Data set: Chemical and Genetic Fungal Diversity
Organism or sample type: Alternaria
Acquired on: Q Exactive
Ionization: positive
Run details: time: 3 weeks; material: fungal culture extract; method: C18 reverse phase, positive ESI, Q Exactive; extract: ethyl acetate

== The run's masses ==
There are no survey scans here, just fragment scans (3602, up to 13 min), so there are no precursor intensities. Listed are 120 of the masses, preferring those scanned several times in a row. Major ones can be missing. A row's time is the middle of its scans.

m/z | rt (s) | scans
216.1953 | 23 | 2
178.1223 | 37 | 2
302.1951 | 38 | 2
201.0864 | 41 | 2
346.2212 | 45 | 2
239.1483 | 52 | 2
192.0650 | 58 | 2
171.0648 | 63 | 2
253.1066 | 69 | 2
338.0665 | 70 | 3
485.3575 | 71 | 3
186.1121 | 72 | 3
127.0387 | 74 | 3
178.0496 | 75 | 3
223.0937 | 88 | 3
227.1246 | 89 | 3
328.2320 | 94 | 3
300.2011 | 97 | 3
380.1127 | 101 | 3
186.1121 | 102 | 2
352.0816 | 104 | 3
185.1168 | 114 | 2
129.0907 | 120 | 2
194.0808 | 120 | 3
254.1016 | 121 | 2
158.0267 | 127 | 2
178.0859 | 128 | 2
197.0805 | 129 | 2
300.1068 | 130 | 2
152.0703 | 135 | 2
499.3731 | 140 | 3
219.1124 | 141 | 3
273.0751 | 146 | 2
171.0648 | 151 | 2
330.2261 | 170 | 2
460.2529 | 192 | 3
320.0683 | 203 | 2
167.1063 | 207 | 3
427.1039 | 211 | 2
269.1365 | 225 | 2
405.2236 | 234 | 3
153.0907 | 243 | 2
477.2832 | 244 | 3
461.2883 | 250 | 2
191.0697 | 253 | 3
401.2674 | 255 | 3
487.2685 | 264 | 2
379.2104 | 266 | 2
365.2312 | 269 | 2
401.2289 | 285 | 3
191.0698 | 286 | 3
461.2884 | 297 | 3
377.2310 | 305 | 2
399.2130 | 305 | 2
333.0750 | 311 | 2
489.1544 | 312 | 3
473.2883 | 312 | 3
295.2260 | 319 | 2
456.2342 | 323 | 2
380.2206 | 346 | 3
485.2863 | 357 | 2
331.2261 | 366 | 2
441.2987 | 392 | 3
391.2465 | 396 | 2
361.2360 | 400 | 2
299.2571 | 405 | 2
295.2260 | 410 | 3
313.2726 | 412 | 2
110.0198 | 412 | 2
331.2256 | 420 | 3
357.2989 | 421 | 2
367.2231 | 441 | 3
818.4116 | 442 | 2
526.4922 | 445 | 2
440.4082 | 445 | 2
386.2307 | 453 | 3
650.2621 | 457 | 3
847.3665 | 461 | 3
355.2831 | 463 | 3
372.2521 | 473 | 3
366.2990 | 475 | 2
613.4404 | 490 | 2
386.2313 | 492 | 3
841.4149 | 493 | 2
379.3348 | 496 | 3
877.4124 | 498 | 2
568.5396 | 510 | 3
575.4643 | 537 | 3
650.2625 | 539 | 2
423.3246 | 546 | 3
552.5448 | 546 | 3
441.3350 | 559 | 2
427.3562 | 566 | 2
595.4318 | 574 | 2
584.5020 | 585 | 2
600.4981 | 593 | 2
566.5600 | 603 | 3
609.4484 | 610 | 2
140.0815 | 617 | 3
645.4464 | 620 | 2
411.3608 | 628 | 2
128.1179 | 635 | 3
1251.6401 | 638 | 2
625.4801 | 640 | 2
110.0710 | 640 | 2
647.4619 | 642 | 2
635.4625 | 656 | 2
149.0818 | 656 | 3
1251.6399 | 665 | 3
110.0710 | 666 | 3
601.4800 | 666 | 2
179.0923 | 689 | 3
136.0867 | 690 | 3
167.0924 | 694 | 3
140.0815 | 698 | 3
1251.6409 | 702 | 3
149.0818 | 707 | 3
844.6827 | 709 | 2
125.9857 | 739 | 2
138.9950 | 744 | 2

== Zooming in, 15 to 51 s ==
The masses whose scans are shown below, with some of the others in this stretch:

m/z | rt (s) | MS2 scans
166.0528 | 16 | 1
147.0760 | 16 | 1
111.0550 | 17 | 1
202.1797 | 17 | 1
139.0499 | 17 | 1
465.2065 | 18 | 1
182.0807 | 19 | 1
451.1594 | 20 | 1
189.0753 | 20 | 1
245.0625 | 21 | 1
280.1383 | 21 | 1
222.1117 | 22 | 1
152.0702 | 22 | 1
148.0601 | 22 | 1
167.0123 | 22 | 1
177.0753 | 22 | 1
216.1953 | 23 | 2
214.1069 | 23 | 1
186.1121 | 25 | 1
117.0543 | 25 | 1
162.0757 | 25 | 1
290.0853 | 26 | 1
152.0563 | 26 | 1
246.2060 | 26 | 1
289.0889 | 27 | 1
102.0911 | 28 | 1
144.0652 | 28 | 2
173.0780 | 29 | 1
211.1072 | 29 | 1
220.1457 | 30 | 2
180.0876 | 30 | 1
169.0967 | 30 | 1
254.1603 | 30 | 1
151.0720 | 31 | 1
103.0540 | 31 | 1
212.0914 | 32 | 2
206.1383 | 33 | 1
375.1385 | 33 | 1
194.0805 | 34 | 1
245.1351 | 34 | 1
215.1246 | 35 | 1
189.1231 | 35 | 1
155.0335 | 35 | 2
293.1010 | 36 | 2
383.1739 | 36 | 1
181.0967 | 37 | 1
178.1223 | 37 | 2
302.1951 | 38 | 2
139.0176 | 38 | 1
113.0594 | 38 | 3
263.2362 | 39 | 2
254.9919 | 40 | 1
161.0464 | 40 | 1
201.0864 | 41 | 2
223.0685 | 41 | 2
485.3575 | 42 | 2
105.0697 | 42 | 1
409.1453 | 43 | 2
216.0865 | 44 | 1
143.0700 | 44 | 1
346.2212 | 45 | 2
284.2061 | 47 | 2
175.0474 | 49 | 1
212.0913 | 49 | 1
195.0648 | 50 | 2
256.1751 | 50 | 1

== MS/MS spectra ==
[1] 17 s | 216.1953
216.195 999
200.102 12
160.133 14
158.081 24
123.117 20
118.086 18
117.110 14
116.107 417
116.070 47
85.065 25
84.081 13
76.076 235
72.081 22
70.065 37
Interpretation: Ion C12H26NO2+, likely [M+H]+ of C12H25NO2; structure open.
Annotated peaks:
  216.195 C12H26NO2+ (precursor)
  123.117 C9H15+
  118.086 C5H12NO2+ loss of C7H14
  116.107 C6H14NO+ loss of C6H12O
  116.070 C5H10NO2+ loss of C7H16
  85.065 C5H9O+ loss of C7H17NO
  76.076 C3H10NO+ loss of C9H16O
  72.081 C4H10N+ loss of C8H16O2
  70.065 C4H8N+ loss of C8H18O2
Chance of each structure for C12H25NO2 [M+H]+:
  1-(2-hydroxypropyl)-2,2,6,6-tetramethylpiperidin-4-ol, CC(O)CN1C(C)(C)CC(O)CC1(C)C, p=11%
  1-(3-hydroxypropyl)-2,2,6,6-tetramethylpiperidin-4-ol, CC1(C)CC(O)CC(C)(C)N1CCCO (in silico), p=8%
  none of these, p=81%

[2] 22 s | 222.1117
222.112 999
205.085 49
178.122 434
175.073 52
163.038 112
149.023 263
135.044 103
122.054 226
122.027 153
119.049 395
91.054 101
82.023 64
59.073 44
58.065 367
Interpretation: The ion is C12H16NO3+.
Annotated peaks:
  222.112 C12H16NO3+ (precursor)
  205.085 C12H13O3+ loss of NH3
  178.122 C11H16NO+ loss of CO2
  163.038 C9H7O3+ loss of C3H9N
  149.023 C8H5O3+ loss of C4H11N
  135.044 C8H7O2+ loss of C4H9NO
  119.049 C8H7O+ loss of C4H9NO2
  91.054 C7H7+ loss of C5H9NO3

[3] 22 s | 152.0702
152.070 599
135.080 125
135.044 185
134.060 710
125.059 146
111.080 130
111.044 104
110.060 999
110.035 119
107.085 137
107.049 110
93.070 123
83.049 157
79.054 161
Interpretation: The ion is C8H10NO2+.
Annotated peaks:
  152.070 C8H10NO2+ (precursor)
  135.044 C8H7O2+ loss of NH3
  134.060 C8H8NO+ loss of H2O
  125.059 C7H9O2+ loss of HCN
  111.044 C6H7O2+ loss of C2H3N
  110.060 C6H8NO+ loss of C2H2O
  107.049 C7H7O+ loss of CH3NO
  93.070 C7H9+ loss of CHNO2
  83.049 C5H7O+ loss of C3H3NO
  79.054 C6H7+ loss of C2H3NO2

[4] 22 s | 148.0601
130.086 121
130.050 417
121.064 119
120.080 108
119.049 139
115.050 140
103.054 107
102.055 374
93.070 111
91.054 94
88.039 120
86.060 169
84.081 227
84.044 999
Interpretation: glutamic acid, NC(CCC(=O)O)C(=O)O; C5H9NO4, [M+H]+. No standard was run. Likely class: Carboxylic acids and derivatives.
Annotated peaks:
  130.050 C5H8NO3+ loss of H2O
  102.055 C4H8NO2+ loss of CH2O2
  88.039 C3H6NO2+ loss of C2H4O2
  86.060 C4H8NO+ loss of CH2O3
  84.044 C4H6NO+ loss of CH2O2 + H2O
Chance of each structure for C5H9NO4 [M+H]+:
  glutamic acid, NC(CCC(=O)O)C(=O)O, p=91%
  none of these, p=9%

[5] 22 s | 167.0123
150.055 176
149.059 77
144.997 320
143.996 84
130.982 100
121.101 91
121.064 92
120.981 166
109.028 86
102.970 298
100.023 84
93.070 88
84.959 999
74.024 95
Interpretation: Likely inorganic or metal-containing ion. A better scan would help confirm this.

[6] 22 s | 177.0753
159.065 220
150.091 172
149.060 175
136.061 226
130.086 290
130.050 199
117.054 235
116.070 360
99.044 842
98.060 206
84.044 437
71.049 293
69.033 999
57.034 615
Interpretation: Ion C7H13O5+, likely [M+H]+ of C7H12O5; structure open.

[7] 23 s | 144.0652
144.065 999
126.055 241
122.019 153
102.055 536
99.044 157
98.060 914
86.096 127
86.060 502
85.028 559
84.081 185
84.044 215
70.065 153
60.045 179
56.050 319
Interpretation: The ion is C6H10NO3+. May be an in-source fragment.
Annotated peaks:
  144.065 C6H10NO3+ (precursor)
  126.055 C6H8NO2+ loss of H2O
  102.055 C4H8NO2+ loss of C2H2O
  99.044 C5H7O2+ loss of CH3NO
  98.060 C5H8NO+ loss of CH2O2
  86.060 C4H8NO+ loss of C2H2O2
  85.028 C4H5O2+ loss of C2H5NO
  84.044 C4H6NO+ loss of C2H4O2
  70.065 C4H8N+ loss of C2H2O3
  60.045 C2H6NO+ loss of C4H4O2
  56.050 C3H6N+ loss of C3H4O3

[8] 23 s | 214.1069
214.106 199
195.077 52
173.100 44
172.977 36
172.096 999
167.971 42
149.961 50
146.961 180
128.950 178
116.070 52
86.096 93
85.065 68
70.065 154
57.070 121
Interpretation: Ion C10H16NO4+, likely [M+H]+ of C10H15NO4; structure open.
Annotated peaks:
  214.106 C10H16NO4+ (precursor)
  172.096 C8H14NO3+ loss of C2H2O
  116.070 C5H10NO2+ loss of C5H6O2
  86.096 C5H12N+ loss of C5H4O4
  85.065 C5H9O+ loss of C5H7NO3
  70.065 C4H8N+ loss of C6H8O4
  57.070 C4H9+ loss of C6H7NO4

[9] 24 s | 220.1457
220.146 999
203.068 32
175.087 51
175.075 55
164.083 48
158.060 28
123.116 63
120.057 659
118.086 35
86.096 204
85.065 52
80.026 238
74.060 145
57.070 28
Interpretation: Ion C11H23ClNO+, likely [M+H]+ of C11H22ClNO; structure open.
Annotated peaks:
  220.146 C11H23ClNO+ (precursor)
  164.083 C7H15ClNO+ loss of C4H8
  123.116 C9H15+
  120.057 C5H11ClN+ loss of C6H12O
  86.096 C5H12N+ loss of C6H11ClO
  85.065 C5H9O+ loss of C6H14ClN
  80.026 C2H7ClN+ loss of C9H16O
  74.060 C3H8NO+ loss of C8H15Cl
  57.070 C4H9+ loss of C7H14ClNO
Chance of each structure for C11H22ClNO [M+H]+:
  CC1(C)CC(O)CC(C)(C)N1CCCl (in silico), p=17%
  none of these, p=83%

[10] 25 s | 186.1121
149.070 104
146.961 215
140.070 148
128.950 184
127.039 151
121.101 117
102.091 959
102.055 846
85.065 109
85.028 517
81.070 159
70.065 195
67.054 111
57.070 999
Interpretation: Ion C9H16NO3+, likely [M+H]+ of C9H15NO3; structure open.
Annotated peaks:
  140.070 C7H10NO2+ loss of C2H6O
  127.039 C6H7O3+ loss of C3H9N
  102.091 C5H12NO+ loss of C4H4O2
  102.055 C4H8NO2+ loss of C5H8O
  85.065 C5H9O+ loss of C4H7NO2
  85.028 C4H5O2+ loss of C5H11NO
  81.070 C6H9+ loss of C3H7NO3
  70.065 C4H8N+ loss of C5H8O3
  67.054 C5H7+ loss of C4H9NO3
  57.070 C4H9+ loss of C5H7NO3
Chance of each structure for C9H15NO3 [M+H]+:
  CC(=O)CC(=O)NC(=O)CC(C)C (in silico), p=7%
  2-methyl-N-(3-oxobutanoyl)butanamide, CCC(C)C(=O)NC(=O)CC(C)=O, p=6%
  N-(3-oxobutanoyl)pentanamide, CCCCC(=O)NC(=O)CC(C)=O, p=4%
  none of these, p=83%

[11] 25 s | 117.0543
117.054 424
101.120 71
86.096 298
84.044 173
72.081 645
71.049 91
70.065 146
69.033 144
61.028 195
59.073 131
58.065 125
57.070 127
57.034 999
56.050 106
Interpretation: Precursor loses C2H4O2 to 57.034. By mass alone: 71.049 C4H7O+, 69.033 C4H5O+, 61.028 C2H5O2+, 57.070 C4H9+, 57.034 C3H5O+, 56.050 C3H6N+. No confident formula. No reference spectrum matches.

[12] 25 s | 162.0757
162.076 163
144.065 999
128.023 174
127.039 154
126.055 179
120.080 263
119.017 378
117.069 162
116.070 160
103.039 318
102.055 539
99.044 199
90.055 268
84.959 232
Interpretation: Ion C6H12NO4+, likely [M+H]+ of C6H11NO4; structure open.
Annotated peaks:
  162.076 C6H12NO4+ (precursor)
  144.065 C6H10NO3+ loss of H2O
  127.039 C6H7O3+ loss of H2O + NH3
  126.055 C6H8NO2+ loss of 2 H2O
  116.070 C5H10NO2+ loss of CH2O2
  103.039 C4H7O3+ loss of C2H5NO
  102.055 C4H8NO2+ loss of C2H4O2
  99.044 C5H7O2+ loss of CH5NO2
  90.055 C3H8NO2+ loss of C3H4O2

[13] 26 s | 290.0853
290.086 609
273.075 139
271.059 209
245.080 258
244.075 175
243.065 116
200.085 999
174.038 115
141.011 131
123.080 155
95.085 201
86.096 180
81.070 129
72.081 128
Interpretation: The ion is C10H13N5NaO4+. A better scan would help confirm this. Some main peaks are unassigned, so the spectrum may be mixed.

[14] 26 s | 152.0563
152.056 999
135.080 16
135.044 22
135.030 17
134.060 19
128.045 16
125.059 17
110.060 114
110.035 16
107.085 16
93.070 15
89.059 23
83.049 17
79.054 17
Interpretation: Ion formula probably C5H6N5O+.

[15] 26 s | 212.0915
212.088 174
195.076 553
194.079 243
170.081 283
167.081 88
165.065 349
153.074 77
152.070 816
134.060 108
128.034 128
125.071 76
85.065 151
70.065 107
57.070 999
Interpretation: The ion is C10H14NO4+.
Annotated peaks:
  170.081 C8H12NO3+ loss of C2H2O
  152.070 C8H10NO2+ loss of C2H4O2
  134.060 C8H8NO+ loss of C2H6O3
  128.034 C5H6NO3+ loss of C5H8O
  85.065 C5H9O+ loss of C5H5NO3
  70.065 C4H8N+ loss of C6H6O4
  57.070 C4H9+ loss of C6H5NO4

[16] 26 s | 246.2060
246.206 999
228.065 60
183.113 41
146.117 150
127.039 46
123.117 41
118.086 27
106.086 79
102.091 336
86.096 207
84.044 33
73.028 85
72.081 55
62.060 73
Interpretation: Ion formula probably C13H28NO3+.
Annotated peaks:
  246.206 C13H28NO3+ (precursor)
  146.117 C7H16NO2+ loss of C6H12O
  123.117 C9H15+
  118.086 C5H12NO2+ loss of C8H16O
  106.086 C4H12NO2+ loss of C9H16O
  102.091 C5H12NO+ loss of C8H16O2
  86.096 C5H12N+ loss of C8H16O3
  84.044 C4H6NO+
  73.028 C3H5O2+ loss of C10H23NO
  72.081 C4H10N+ loss of C9H18O3
  62.060 C2H8NO+ loss of C11H20O2
Chance of each structure for C13H27NO3 [M+H]+:
  CC1(C)CC(O)CC(C)(C)N1CCOCCO (in silico), p=7%
  CC(C)(O)CON1C(C)(C)CC(O)CC1(C)C, p=4%
  none of these, p=89%

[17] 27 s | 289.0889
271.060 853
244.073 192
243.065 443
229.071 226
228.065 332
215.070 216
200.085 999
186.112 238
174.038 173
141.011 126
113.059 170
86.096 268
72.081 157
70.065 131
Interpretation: By mass alone: 113.059 C6H9O2+, 86.096 C5H12N+, 72.081 C4H10N+, 70.065 C4H8N+. No confident formula. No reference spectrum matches.

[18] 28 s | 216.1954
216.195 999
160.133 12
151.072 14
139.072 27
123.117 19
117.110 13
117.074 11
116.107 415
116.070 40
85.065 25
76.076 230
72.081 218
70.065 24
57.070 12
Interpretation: Ion C12H26NO2+, likely [M+H]+ of C12H25NO2; structure open.
Annotated peaks:
  216.195 C12H26NO2+ (precursor)
  123.117 C9H15+
  116.107 C6H14NO+ loss of C6H12O
  116.070 C5H10NO2+ loss of C7H16
  85.065 C5H9O+ loss of C7H17NO
  76.076 C3H10NO+ loss of C9H16O
  72.081 C4H10N+ loss of C8H16O2
  70.065 C4H8N+ loss of C8H18O2

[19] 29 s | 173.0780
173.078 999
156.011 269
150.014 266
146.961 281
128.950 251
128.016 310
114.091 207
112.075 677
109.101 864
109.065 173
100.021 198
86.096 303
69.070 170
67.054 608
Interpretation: No confident formula. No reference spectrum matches.

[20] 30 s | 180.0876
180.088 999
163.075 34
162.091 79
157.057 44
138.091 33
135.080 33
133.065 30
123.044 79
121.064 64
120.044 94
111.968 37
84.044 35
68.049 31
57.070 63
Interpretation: Ion formula probably C7H10N5O+. The call may need more than this one scan.

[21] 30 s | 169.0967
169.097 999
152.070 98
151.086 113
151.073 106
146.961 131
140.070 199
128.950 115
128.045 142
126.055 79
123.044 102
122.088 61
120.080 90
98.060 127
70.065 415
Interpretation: [M+H]+ of C8H12N2O2; best candidate, uncertain: Cyclo(-Ala-Pro), CC1N=C(O)C2CCCN2C1=O.
Annotated peaks:
  169.097 C8H13N2O2+ (precursor)
  152.070 C8H10NO2+ loss of NH3
  151.086 C8H11N2O+ loss of H2O
  140.070 C7H10NO2+ loss of CH3N
  126.055 C6H8NO2+ loss of C2H5N
  123.044 C7H7O2+ loss of CH6N2
  98.060 C5H8NO+ loss of C3H5NO
  70.065 C4H8N+ loss of C4H5NO2
Chance of each structure for C8H12N2O2 [M+H]+:
  Cyclo(-Ala-Pro), CC1N=C(O)C2CCCN2C1=O, p=61%
  none of these, p=39%

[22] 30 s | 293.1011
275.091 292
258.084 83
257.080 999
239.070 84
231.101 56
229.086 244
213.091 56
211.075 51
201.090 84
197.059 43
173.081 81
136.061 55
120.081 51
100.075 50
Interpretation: Formula C15H16O6, ion [M+H]+. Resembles Altenuene (COc1cc(O)c2c(c1)C1=CC(O)C(O)CC1(C)OC2=O) but not peak for peak; possibly an isomer. Belongs to Organoheterocyclic compounds > Benzopyrans.
Annotated peaks:
  275.091 C15H15O5+ loss of H2O
  257.080 C15H13O4+ loss of 2 H2O
  239.070 C15H11O3+ loss of 3 H2O
  231.101 C14H15O3+ loss of CH2O3
  229.086 C14H13O3+ loss of CH2O2 + H2O
  213.091 C14H13O2+ loss of CH4O4
  211.075 C14H11O2+
  201.090 C13H13O2+ loss of C2H4O4
  197.059 C13H9O2+

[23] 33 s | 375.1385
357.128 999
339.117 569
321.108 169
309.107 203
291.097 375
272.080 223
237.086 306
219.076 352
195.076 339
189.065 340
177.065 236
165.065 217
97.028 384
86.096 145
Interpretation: Ion formula probably C15H23N2O9+.
Annotated peaks:
  357.128 C15H21N2O8+ loss of H2O
  339.117 C15H19N2O7+ loss of 2 H2O
  321.108 C15H17N2O6+ loss of 3 H2O
  309.107 C14H17N2O6+
  291.097 C14H15N2O5+
  237.086 C11H13N2O4+ loss of C4H10O5
  195.076 C9H11N2O3+ loss of C6H12O6
  189.065 C10H9N2O2+
  177.065 C9H9N2O2+ loss of C6H14O7
  165.065 C8H9N2O2+
  97.028 C5H5O2+
  86.096 C5H12N+

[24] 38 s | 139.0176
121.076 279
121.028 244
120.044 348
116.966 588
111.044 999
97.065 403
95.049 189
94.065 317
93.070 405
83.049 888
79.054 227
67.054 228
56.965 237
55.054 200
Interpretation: By mass alone: 55.054 C4H7+. No confident formula. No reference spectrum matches.

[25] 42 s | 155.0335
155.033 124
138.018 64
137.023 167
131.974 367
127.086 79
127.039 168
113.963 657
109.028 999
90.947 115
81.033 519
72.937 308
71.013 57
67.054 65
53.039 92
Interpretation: Ion C7H7O4+, likely [M+H]+ of C7H6O4; structure open.
Annotated peaks:
  155.033 C7H7O4+ (precursor)
  137.023 C7H5O3+ loss of H2O
  127.039 C6H7O3+ loss of CO
  109.028 C6H5O2+ loss of CH2O2
  81.033 C5H5O+ loss of C2H2O3
  71.013 C3H3O2+ loss of C4H4O2
  67.054 C5H7+ loss of C2O4
  53.039 C4H5+ loss of C3H2O4

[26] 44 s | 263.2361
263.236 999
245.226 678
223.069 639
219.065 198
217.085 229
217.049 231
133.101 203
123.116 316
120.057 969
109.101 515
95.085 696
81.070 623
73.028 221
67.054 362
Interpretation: The ion is C18H31O+.
Annotated peaks:
  263.236 C18H31O+ (precursor)
  245.226 C18H29+ loss of H2O
  133.101 C10H13+ loss of C8H18O
  123.116 C9H15+ loss of C9H16O
  109.101 C8H13+ loss of C10H18O
  95.085 C7H11+ loss of C11H20O
  81.070 C6H9+ loss of C12H22O
  67.054 C5H7+ loss of C13H24O

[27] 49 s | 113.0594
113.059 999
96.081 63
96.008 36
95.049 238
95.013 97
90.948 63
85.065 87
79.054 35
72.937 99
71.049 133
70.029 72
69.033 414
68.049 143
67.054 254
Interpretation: The ion is C6H9O2+.
Annotated peaks:
  113.059 C6H9O2+ (precursor)
  95.049 C6H7O+ loss of H2O
  85.065 C5H9O+ loss of CO
  71.049 C4H7O+ loss of C2H2O
  69.033 C4H5O+ loss of C2H4O
  67.054 C5H7+ loss of CH2O2
Chance of each structure for C6H10O3 [M+H-H2O]+:
  (Hydroxyethyl)methacrylate, C=C(C)C(=O)OCCO, p=14%
  none of these, p=86%

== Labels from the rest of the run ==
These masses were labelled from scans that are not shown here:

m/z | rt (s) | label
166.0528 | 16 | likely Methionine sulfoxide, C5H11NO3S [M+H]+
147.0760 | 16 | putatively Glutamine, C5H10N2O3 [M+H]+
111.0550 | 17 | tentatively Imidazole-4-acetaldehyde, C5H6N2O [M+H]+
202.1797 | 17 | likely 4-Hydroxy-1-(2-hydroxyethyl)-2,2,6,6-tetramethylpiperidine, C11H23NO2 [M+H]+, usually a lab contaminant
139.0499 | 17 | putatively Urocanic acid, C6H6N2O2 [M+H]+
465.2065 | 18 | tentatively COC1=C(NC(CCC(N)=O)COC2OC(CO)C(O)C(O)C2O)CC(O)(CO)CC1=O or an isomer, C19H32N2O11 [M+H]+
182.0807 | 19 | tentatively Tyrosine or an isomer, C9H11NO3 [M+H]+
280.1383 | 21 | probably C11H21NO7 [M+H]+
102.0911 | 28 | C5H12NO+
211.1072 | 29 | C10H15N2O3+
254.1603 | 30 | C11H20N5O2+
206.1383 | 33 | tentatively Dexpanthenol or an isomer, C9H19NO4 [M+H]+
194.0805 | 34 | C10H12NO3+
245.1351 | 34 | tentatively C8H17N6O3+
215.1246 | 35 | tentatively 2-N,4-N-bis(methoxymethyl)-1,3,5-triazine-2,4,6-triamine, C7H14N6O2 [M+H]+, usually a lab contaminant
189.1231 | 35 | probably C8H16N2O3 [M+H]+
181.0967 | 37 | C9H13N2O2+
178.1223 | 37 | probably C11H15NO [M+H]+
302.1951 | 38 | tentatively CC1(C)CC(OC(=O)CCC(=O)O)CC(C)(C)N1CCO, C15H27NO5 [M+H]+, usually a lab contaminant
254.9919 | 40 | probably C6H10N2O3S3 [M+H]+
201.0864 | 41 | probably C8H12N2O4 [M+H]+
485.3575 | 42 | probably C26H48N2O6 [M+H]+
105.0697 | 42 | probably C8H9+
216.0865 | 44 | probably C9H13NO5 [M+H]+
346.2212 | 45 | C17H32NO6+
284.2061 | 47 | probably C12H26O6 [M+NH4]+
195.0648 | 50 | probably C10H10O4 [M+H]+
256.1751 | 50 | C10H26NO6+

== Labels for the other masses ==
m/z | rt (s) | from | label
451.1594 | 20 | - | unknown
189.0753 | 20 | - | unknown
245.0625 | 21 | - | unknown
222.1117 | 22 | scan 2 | C12H16NO3+
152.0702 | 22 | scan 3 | C8H10NO2+
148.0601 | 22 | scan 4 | glutamic acid, C5H9NO4 [M+H]+
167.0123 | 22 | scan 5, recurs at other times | probably an inorganic or metal-containing ion (perhaps background, or a peak's tail)
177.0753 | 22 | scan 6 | probably C7H12O5 [M+H]+
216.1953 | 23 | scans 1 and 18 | probably C12H25NO2 [M+H]+
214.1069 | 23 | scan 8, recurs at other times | probably C10H15NO4 [M+H]+ (perhaps background, or a peak's tail)
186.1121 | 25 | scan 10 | probably C9H15NO3 [M+H]+
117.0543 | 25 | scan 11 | unknown
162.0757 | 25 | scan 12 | probably C6H11NO4 [M+H]+
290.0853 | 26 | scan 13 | probably C10H13N5NaO4+ (the spectrum may be mixed)
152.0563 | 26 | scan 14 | tentatively C5H6N5O+
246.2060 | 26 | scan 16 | tentatively C13H28NO3+
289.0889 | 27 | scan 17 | unknown
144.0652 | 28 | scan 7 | C6H10NO3+
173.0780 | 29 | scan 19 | unknown
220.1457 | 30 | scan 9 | probably C11H22ClNO [M+H]+
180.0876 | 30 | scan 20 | tentatively C7H10N5O+
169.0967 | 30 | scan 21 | tentatively Cyclo(-Ala-Pro), C8H12N2O2 [M+H]+
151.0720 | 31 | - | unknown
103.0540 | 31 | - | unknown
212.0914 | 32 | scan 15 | C10H14NO4+
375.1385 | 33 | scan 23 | tentatively C15H23N2O9+
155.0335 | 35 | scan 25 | probably C7H6O4 [M+H]+
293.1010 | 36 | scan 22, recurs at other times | tentatively Altenuene or an isomer, C15H16O6 [M+H]+ (perhaps background, or a peak's tail)
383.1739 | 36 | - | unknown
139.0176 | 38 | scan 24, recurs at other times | unknown (perhaps background, or a peak's tail)
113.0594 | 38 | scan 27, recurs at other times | C6H9O2+ (perhaps background, or a peak's tail)
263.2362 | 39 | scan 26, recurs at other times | C18H31O+ (perhaps background, or a peak's tail)
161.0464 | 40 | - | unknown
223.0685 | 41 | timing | probably [M+Na]+ of the molecule that gives 201.0864 (C8H12N2O4)
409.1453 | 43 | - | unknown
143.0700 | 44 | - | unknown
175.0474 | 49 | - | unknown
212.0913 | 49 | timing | probably [M+NH4]+ of the molecule that gives 195.0648 (C10H10O4)

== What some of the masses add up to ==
- At 41 s, 2 masses probably come from one molecule, C8H12N2O4: 201.0864 [M+H]+ and 223.0685 [M+Na]+.
- At 50 s, 2 masses probably come from one molecule, C10H10O4: 195.0648 [M+H]+ and 212.0913 [M+NH4]+.